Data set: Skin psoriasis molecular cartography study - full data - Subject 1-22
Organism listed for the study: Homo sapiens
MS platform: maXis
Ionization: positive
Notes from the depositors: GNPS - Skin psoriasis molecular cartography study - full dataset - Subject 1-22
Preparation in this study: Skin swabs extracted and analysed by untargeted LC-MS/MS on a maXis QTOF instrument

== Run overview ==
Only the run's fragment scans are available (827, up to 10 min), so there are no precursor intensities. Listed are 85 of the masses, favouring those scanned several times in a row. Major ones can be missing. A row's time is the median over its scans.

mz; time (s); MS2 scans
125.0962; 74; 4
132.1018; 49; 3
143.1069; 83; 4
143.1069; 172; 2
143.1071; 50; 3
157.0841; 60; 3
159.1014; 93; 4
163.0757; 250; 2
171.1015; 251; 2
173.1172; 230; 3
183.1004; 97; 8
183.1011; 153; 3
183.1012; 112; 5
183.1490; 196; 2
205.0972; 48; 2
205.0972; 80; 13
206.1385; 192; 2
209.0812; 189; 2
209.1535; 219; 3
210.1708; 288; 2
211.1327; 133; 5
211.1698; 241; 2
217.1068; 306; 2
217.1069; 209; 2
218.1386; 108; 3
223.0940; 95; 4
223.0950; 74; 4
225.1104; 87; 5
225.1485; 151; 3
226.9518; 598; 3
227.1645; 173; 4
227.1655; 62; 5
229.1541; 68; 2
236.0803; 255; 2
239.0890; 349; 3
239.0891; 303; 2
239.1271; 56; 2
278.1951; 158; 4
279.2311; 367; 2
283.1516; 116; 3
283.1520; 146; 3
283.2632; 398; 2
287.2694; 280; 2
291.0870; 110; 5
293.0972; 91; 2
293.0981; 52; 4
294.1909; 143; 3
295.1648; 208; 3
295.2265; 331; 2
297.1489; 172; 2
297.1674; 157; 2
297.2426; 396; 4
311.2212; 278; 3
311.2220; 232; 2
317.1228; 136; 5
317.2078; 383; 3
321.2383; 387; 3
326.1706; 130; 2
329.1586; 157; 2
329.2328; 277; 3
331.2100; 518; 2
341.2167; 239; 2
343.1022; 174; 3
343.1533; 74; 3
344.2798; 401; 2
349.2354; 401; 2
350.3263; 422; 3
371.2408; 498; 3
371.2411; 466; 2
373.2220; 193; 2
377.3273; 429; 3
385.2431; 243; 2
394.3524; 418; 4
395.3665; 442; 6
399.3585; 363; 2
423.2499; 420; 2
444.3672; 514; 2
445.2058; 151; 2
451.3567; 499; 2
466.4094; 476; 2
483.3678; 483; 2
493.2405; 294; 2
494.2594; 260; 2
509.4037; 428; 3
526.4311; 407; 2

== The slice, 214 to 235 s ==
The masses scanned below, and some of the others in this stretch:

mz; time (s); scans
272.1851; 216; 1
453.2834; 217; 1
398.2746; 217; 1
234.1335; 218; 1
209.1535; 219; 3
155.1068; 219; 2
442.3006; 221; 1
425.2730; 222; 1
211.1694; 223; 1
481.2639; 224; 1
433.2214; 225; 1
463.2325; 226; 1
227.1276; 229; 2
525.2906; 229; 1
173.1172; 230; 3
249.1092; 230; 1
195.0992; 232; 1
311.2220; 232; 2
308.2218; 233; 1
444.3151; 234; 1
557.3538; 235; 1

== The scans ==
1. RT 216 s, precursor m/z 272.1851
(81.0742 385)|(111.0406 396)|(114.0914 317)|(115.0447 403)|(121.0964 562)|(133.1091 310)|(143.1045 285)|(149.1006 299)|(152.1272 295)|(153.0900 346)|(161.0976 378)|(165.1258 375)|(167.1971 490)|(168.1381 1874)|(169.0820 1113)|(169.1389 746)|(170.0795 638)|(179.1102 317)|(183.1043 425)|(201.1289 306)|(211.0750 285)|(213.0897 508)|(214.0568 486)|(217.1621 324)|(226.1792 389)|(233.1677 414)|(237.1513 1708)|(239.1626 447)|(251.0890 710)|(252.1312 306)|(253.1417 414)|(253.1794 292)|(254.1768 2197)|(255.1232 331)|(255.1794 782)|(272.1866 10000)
C14H26NO4+; most likely C14H25NO4 as [M+H]+. No structure assigned.

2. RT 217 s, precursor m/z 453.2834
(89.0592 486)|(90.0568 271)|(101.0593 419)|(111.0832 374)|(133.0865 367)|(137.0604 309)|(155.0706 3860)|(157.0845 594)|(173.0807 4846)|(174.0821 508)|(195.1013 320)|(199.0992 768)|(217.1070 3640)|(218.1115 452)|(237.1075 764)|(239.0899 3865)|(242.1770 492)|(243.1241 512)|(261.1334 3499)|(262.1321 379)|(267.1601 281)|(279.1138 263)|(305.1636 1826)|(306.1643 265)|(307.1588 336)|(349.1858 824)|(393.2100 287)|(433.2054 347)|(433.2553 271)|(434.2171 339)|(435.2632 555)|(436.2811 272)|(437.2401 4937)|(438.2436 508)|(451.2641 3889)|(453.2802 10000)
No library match. No formula scored well. Fragments with one fitting formula: 133.0865 C6H13O3+, 89.0592 C4H9O2+.

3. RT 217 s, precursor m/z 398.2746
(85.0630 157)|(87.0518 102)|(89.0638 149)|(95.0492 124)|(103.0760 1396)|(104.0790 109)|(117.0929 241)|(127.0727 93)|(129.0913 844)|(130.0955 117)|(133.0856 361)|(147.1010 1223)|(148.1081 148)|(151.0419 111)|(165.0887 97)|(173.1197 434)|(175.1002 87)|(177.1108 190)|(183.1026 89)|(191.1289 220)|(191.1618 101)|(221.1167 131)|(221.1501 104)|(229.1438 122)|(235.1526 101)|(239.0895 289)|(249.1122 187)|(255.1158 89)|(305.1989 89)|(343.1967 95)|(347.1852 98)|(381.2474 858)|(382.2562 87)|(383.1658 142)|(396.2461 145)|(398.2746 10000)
Best ion formula, uncertain: C18H40NO8+.
Candidates, with the chance of each: COCCOCCOCCOCCNCCOCCOCCOCCOC as [M+H]+: 0.29; C=CCOCCOCCOCCOCCOCCOCCOCCOC as [M+NH4]+: 0.05; not listed: 0.66
Peak assignments: m/z 398.2746 C18H40NO8+ (precursor); m/z 381.2474 C18H37O8+ (loss of NH3); m/z 235.1526 C11H23O5+; m/z 191.1289 C9H19O4+; m/z 183.1026 C10H15O3+; m/z 177.1108 C8H17O4+; m/z 173.1197 C12H15N+•; m/z 147.1010 C7H15O3+; m/z 133.0856 C6H13O3+; m/z 129.0913 C7H13O2+; m/z 103.0760 C5H11O2+; m/z 95.0492 C6H7O+

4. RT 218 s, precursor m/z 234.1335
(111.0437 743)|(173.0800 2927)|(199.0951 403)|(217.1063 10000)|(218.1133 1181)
Composition C10H20NO5+; not identified further.
Peak assignments: m/z 217.1063 C10H17O5+ (loss of NH3); m/z 199.0951 C10H15O4+ (loss of H2O + NH3); m/z 173.0800 C8H13O4+ (loss of C2H7NO); m/z 111.0437 C6H7O2+

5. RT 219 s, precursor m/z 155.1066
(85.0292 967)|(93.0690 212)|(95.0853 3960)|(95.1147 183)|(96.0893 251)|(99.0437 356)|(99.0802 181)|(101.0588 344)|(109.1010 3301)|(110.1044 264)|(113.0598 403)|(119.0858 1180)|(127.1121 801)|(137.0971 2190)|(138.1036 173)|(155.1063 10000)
Composition C9H15O2+; not identified further.
Peak assignments: m/z 155.1063 C9H15O2+ (precursor); m/z 137.0971 C9H13O+ (loss of H2O); m/z 127.1121 C8H15O+ (loss of CO); m/z 119.0858 C9H11+ (loss of 2 H2O); m/z 113.0598 C6H9O2+ (loss of C3H6); m/z 109.1010 C8H13+ (loss of CH2O2); m/z 101.0588 C5H9O2+ (loss of C4H6); m/z 99.0802 C6H11O+ (loss of C3H4O); m/z 99.0437 C5H7O2+ (loss of C4H8); m/z 95.0853 C7H11+ (loss of C2H4O2); m/z 93.0690 C7H9+ (loss of C2H6O2); m/z 85.0292 C4H5O2+ (loss of C5H10)

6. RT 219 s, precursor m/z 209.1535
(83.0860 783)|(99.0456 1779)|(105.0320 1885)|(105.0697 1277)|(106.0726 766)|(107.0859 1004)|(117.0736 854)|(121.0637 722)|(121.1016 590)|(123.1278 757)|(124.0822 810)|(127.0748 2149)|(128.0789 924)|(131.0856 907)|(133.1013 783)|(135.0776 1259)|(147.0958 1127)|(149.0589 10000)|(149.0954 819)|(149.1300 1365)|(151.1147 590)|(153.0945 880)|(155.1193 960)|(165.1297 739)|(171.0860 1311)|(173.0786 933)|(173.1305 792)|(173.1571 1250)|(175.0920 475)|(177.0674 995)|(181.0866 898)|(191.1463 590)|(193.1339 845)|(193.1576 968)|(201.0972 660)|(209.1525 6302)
Composition C13H21O2+; not identified further.

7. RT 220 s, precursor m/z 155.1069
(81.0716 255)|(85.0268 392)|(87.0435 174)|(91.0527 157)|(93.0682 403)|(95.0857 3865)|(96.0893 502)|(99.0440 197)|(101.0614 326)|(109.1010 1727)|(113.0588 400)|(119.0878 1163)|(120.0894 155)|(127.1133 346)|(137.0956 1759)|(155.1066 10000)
C9H15O2+; most likely C9H14O2 as [M+H]+. No structure assigned. Class: Lactones. This scan alone may not settle the call.
Candidates for C9H14O2 [M+H]+, with the chance of each: Octahydrocoumarin, trans-(-)-, O=C1CCC2CCCCC2O1: 0.30; 5-pent-1-enyloxolan-2-one, CCCC=CC1CCC(=O)O1: 0.16; 5-(3-methylbut-1-enyl)oxolan-2-one, CC(C)C=CC1CCC(=O)O1: 0.04; 5-(2,2-dimethylcyclopropyl)oxolan-2-one, CC1(C)CC1C1CCC(=O)O1: 0.03; not listed: 0.47
Peak assignments: m/z 155.1066 C9H15O2+ (precursor); m/z 137.0956 C9H13O+ (loss of H2O); m/z 113.0588 C6H9O2+ (loss of C3H6); m/z 109.1010 C8H13+ (loss of CH2O2); m/z 99.0440 C5H7O2+ (loss of C4H8); m/z 95.0857 C7H11+ (loss of C2H4O2); m/z 87.0435 C4H7O2+ (loss of C5H8)

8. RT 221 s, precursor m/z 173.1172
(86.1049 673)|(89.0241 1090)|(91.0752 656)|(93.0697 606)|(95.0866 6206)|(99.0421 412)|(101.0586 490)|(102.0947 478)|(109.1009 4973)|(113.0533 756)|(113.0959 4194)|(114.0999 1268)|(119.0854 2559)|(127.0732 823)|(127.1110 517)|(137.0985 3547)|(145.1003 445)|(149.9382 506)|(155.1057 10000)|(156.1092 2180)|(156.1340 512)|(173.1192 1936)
Composition C9H17O3+; not identified further.
Peak assignments: m/z 155.1057 C9H15O2+ (loss of H2O); m/z 127.1110 C8H15O+ (loss of CH2O2); m/z 119.0854 C9H11+ (loss of 3 H2O); m/z 113.0959 C7H13O+ (loss of C2H4O2); m/z 109.1009 C8H13+ (loss of CH2O2 + H2O); m/z 101.0586 C5H9O2+ (loss of C4H8O); m/z 95.0866 C7H11+ (loss of C2H6O3); m/z 93.0697 C7H9+; m/z 91.0752 C4H11O2+ (loss of C5H6O); m/z 89.0241 C3H5O3+ (loss of C6H12)

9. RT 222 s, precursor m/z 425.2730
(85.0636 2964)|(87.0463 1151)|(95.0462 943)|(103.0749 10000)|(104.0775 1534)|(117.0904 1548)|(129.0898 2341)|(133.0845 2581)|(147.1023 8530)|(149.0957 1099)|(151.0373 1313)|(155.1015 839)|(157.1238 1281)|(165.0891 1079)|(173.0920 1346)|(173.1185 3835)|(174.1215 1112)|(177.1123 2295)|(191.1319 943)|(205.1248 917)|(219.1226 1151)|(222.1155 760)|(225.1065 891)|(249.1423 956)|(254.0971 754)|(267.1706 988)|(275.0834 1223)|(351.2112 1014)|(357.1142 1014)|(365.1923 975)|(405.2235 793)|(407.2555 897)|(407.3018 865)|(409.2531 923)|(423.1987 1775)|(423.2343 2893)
Best ion formula, uncertain: C20H41O9+.
Candidates for C20H40O9 [M+H]+, with the chance of each: CCC(C)C(=O)OCCOCCOCCOCCOCCOCCOCCOC: 0.14; C=CCOCCOCCOCCOCCOCCOCCOCCOCCOC: 0.04; not listed: 0.82
Peak assignments: m/z 219.1226 C10H19O5+; m/z 177.1123 C8H17O4+; m/z 149.0957 C10H13O+; m/z 147.1023 C7H15O3+; m/z 129.0898 C7H13O2+; m/z 117.0904 C6H13O2+; m/z 103.0749 C5H11O2+; m/z 85.0636 C5H9O+

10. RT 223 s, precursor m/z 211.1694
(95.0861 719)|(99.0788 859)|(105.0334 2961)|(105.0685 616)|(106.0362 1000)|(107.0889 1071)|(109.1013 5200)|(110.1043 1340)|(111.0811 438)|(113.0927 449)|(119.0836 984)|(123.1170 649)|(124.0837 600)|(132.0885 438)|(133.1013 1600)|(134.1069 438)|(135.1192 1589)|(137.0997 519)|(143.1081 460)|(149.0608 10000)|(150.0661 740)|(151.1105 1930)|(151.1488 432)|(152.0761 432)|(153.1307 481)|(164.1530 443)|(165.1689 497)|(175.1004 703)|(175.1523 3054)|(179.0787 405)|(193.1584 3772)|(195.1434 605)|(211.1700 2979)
Composition C13H23O2+; not identified further. This scan alone may not settle the call.

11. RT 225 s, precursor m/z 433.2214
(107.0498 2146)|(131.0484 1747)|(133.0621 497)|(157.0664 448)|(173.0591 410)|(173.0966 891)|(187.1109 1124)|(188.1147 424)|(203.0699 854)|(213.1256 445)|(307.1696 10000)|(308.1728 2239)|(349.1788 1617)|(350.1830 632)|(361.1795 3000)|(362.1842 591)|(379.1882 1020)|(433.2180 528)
C24H33O7+; most likely C24H32O7 as [M+H]+. No structure assigned.
Peak assignments: m/z 433.2180 C24H33O7+ (precursor); m/z 379.1882 C24H27O4+ (loss of 3 H2O); m/z 361.1795 C24H25O3+; m/z 349.1788 C23H25O3+; m/z 307.1696 C21H23O2+; m/z 213.1256 C15H17O+; m/z 203.0699 C12H11O3+; m/z 187.1109 C13H15O+; m/z 173.0966 C12H13O+; m/z 173.0591 C11H9O2+; m/z 131.0484 C9H7O+; m/z 107.0498 C7H7O+

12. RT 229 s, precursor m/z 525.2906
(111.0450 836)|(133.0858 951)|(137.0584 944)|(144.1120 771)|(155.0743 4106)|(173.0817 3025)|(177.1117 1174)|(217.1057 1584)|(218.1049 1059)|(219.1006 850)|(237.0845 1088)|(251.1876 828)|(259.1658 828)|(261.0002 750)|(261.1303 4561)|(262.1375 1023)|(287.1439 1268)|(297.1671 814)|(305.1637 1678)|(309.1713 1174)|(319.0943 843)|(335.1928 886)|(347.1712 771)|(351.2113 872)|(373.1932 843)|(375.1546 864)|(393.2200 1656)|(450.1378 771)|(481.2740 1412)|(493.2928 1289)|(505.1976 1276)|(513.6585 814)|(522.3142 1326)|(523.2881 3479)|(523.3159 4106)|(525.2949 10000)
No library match. No formula scored well. Fragments with one fitting formula: 144.1120 C6H14N3O+, 111.0450 C6H7O2+.

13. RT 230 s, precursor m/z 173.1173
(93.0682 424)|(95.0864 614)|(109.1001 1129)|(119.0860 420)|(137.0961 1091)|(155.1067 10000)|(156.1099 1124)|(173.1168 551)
C9H17O3+; most likely C9H16O3 as [M+H]+. No structure assigned.
Candidates for C9H16O3 [M+H]+, with the chance of each: 4-oxononanoic acid, CCCCCC(=O)CCC(=O)O: 0.20; 6-(2-hydroxybutyl)oxan-2-one, CCC(O)CC1CCCC(=O)O1: 0.06; not listed: 0.74
Peak assignments: m/z 173.1168 C9H17O3+ (precursor); m/z 155.1067 C9H15O2+ (loss of H2O); m/z 137.0961 C9H13O+ (loss of 2 H2O); m/z 119.0860 C9H11+ (loss of 3 H2O); m/z 109.1001 C8H13+ (loss of CH2O2 + H2O); m/z 95.0864 C7H11+ (loss of C2H6O3)

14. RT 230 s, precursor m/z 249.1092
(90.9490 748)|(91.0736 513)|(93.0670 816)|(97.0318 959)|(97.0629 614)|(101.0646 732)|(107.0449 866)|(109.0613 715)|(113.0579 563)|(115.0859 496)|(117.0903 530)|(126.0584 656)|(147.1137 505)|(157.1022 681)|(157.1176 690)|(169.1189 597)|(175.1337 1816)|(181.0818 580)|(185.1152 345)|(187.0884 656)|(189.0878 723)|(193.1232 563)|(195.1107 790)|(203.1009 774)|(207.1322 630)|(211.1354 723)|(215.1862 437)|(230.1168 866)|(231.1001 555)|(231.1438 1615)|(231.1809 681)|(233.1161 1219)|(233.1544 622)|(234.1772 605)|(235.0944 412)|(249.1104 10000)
Best ion formula, uncertain: C12H18NaO4+. This scan alone may not settle the call.

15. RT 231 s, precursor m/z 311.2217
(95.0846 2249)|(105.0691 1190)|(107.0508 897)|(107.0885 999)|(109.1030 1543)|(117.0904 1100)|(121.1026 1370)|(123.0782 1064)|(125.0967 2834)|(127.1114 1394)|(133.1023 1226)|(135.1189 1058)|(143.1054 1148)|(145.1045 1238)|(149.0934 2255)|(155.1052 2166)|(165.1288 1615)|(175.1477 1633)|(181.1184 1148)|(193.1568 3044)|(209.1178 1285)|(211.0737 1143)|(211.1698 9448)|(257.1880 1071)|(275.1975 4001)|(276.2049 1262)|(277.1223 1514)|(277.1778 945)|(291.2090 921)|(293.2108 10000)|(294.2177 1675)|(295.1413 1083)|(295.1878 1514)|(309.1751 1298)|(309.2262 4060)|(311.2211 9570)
Composition C18H31O4+; not identified further.
Peak assignments: m/z 311.2211 C18H31O4+ (precursor); m/z 295.1878 C17H27O4+ (loss of CH4); m/z 294.2177 C18H30O3+•; m/z 293.2108 C18H29O3+ (loss of H2O); m/z 277.1778 C17H25O3+; m/z 257.1880 C18H25O+ (loss of 3 H2O); m/z 211.1698 C13H23O2+; m/z 209.1178 C12H17O3+; m/z 175.1477 C13H19+; m/z 143.1054 C8H15O2+; m/z 127.1114 C8H15O+; m/z 125.0967 C8H13O+; m/z 117.0904 C6H13O2+; m/z 105.0691 C8H9+; m/z 95.0846 C7H11+

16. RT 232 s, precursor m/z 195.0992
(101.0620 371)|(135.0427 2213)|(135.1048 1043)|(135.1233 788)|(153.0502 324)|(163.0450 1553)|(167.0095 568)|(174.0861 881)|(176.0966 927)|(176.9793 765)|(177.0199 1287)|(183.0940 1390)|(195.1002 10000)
Comes out with scan 13, and the two masses fit one molecule, C9H16O3, as [M+H]+ there and [M+Na]+ here. The ion is then C9H16NaO3+.

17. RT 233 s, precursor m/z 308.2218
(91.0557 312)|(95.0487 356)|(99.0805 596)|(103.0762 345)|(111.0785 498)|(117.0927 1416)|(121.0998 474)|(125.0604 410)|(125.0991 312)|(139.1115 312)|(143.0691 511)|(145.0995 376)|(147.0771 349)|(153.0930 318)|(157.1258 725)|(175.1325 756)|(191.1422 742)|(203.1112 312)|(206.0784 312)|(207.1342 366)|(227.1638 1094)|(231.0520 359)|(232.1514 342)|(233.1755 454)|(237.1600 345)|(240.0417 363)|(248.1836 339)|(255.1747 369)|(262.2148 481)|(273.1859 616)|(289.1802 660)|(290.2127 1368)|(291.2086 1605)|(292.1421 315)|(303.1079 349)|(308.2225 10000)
Composition C18H30NO3+; not identified further.

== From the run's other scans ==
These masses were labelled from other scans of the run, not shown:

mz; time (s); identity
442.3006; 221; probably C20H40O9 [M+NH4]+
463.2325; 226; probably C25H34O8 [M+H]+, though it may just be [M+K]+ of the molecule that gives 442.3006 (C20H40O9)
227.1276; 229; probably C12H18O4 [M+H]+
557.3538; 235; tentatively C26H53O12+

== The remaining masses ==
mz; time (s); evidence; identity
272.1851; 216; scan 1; probably C14H25NO4 [M+H]+
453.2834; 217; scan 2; unlabelled
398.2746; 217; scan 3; tentatively C18H40NO8+
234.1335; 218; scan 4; C10H20NO5+
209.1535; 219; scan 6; probably C13H21O2+
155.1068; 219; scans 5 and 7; probably C9H14O2 [M+H]+
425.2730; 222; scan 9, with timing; probably [M+H]+ of the molecule that gives 442.3006 (C20H40O9)
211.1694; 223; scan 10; probably C13H23O2+
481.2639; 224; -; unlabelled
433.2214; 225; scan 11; probably C24H32O7 [M+H]+
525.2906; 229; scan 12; unlabelled
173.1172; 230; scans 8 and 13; probably C9H16O3 [M+H]+
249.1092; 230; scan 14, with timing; probably [M+Na]+ of the molecule that gives 227.1276 (C12H18O4)
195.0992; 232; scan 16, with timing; probably [M+Na]+ of the molecule that gives 173.1172 (C9H16O3)
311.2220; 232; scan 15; C18H31O4+
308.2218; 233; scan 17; probably C18H30NO3+
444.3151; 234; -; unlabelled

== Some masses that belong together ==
- At 221 s, 2 masses probably come from one molecule, C20H40O9: 442.3006 [M+NH4]+ and 425.2730 [M+H]+.
- At 229 s, 2 masses probably come from one molecule, C12H18O4: 227.1276 [M+H]+ and 249.1092 [M+Na]+.
- At 230 s, 2 masses probably come from one molecule, C9H16O3: 173.1172 [M+H]+ and 195.0992 [M+Na]+.